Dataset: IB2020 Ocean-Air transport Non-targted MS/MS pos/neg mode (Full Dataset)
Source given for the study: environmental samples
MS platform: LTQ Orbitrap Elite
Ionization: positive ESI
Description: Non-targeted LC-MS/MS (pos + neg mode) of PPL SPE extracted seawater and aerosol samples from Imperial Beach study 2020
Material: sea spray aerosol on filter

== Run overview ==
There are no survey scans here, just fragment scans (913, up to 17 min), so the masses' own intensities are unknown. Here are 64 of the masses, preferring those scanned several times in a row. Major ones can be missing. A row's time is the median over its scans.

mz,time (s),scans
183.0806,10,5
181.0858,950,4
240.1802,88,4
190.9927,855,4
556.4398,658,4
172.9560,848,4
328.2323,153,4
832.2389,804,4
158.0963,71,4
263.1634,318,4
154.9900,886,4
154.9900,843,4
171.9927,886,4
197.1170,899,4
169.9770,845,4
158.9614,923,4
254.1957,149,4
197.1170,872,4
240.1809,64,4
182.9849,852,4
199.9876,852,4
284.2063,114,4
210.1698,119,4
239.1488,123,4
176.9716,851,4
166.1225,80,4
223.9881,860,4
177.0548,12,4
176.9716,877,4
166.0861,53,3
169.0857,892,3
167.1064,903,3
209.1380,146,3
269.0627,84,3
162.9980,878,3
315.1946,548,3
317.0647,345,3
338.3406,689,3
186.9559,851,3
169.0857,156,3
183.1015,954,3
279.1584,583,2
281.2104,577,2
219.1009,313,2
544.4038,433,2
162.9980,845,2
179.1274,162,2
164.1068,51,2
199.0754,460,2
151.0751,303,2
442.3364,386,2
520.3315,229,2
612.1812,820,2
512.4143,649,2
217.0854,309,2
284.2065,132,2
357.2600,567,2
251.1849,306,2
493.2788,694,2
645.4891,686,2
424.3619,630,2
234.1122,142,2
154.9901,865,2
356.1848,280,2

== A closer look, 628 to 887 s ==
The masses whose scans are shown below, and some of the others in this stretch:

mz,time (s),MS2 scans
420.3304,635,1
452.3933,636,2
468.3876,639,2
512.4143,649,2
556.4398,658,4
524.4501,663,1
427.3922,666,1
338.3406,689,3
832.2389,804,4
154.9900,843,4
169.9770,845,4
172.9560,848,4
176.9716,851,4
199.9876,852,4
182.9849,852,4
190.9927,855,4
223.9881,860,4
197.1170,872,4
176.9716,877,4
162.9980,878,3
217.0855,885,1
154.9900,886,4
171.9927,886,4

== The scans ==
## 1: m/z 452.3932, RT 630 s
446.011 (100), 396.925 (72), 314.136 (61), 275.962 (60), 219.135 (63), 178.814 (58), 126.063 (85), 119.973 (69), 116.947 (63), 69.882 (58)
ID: Ion formula C24H54NO6+; adduct and structure open. This scan alone may not settle the call.

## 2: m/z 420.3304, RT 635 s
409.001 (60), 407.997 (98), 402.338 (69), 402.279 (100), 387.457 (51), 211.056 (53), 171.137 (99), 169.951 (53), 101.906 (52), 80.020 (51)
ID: Ion formula C22H46NO6+; adduct and structure open. This scan alone may not settle the call.

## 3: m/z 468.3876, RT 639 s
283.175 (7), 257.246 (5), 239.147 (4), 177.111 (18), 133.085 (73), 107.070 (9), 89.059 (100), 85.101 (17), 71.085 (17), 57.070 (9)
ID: Tentatively Hexaethylene glycol monododecyl ether, CCCCCCCCCCCCOCCOCCOCCOCCOCCOCCO or a related isomer (C24H50O7, [M+NH4]+). Likely class: Organooxygen compounds.
Peak assignments:
57.070 C4H9+
71.085 C5H11+
85.101 C6H13+
107.070 C4H11O3+
283.175 C12H27O7+ loss of C12H27N

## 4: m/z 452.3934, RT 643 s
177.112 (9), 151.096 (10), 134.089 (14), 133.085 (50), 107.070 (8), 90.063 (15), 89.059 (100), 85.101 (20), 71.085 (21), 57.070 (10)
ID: Tentatively CCCCCCCCCCCCCCOCCOCCOCCOCCOCCO or a related isomer (C24H50O6, [M+NH4]+). Likely class: Organooxygen compounds.
Peak assignments:
57.070 C4H9+
71.085 C5H11+
85.101 C6H13+
107.070 C4H11O3+
151.096 C6H15O4+

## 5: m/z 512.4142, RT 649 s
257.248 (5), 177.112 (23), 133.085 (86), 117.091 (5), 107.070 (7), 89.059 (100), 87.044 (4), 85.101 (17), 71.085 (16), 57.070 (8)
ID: Tentatively Dodecylheptaglycol, CCCCCCCCCCCCOCCOCCOCCOCCOCCOCCOCCO or a related isomer (C26H54O8, [M+NH4]+).
Peak assignments:
57.070 C4H9+
71.085 C5H11+
85.101 C6H13+
87.044 C4H7O2+
89.059 C4H9O2+
107.070 C4H11O3+
117.091 C6H13O2+
133.085 C6H13O3+
177.112 C8H17O4+

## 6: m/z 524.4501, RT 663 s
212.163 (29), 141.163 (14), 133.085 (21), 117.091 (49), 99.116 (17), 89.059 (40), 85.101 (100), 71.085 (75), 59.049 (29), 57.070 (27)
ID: Ion formula C28H62NO7+; adduct and structure open. Likely class: Organooxygen compounds.
Peak assignments:
57.070 C4H9+
59.049 C3H7O+
71.085 C5H11+
85.101 C6H13+
99.116 C7H15+
117.091 C6H13O2+
141.163 C10H21+
212.163 C12H22NO2+

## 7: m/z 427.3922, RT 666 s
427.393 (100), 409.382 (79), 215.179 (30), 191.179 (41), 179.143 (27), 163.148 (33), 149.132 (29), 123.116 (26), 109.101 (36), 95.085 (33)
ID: Likely formula C30H50O ([M+H]+, ion C30H51O+). Likely class: Prenol lipids.
Peak assignments:
95.085 C7H11+
109.101 C8H13+
123.116 C9H15+
149.132 C11H17+
163.148 C12H19+
179.143 C12H19O+
191.179 C14H23+
215.179 C16H23+
409.382 C30H49+ loss of H2O
427.393 C30H51O+ (precursor)

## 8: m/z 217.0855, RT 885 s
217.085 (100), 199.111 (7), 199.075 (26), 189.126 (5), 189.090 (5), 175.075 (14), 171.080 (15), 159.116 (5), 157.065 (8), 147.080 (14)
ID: Ion formula probably C13H13O3+. The call may need more than this one scan.
Peak assignments:
147.080 C10H11O+ loss of C3H2O2
157.065 C11H9O+ loss of C2H4O2
171.080 C12H11O+ loss of CH2O2
175.075 C11H11O2+ loss of C2H2O
189.090 C12H13O2+ loss of CO
199.075 C13H11O2+ loss of H2O
217.085 C13H13O3+ (precursor)

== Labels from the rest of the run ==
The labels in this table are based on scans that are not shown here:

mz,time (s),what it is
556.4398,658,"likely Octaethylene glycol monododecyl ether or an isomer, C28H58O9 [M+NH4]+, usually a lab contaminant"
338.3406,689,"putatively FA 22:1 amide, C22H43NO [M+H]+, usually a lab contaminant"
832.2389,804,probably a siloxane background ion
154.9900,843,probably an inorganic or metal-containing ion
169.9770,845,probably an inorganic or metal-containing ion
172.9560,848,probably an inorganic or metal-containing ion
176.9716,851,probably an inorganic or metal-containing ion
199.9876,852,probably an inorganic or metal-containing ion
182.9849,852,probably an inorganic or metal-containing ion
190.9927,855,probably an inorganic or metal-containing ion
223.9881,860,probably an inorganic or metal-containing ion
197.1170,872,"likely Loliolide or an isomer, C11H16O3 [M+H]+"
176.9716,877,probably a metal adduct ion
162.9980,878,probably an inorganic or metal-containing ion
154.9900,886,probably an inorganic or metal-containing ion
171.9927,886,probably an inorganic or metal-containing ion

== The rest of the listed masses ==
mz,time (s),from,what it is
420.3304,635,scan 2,probably C22H46NO6+
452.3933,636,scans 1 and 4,"tentatively CCCCCCCCCCCCCCOCCOCCOCCOCCOCCO or an isomer, C24H50O6 [M+NH4]+, usually a lab contaminant"
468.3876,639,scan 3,"tentatively Hexaethylene glycol monododecyl ether or an isomer, C24H50O7 [M+NH4]+, usually a lab contaminant"
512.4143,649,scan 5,"tentatively Dodecylheptaglycol or an isomer, C26H54O8 [M+NH4]+, usually a lab contaminant"
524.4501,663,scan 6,C28H62NO7+
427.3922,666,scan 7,probably C30H50O [M+H]+
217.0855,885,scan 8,tentatively C13H13O3+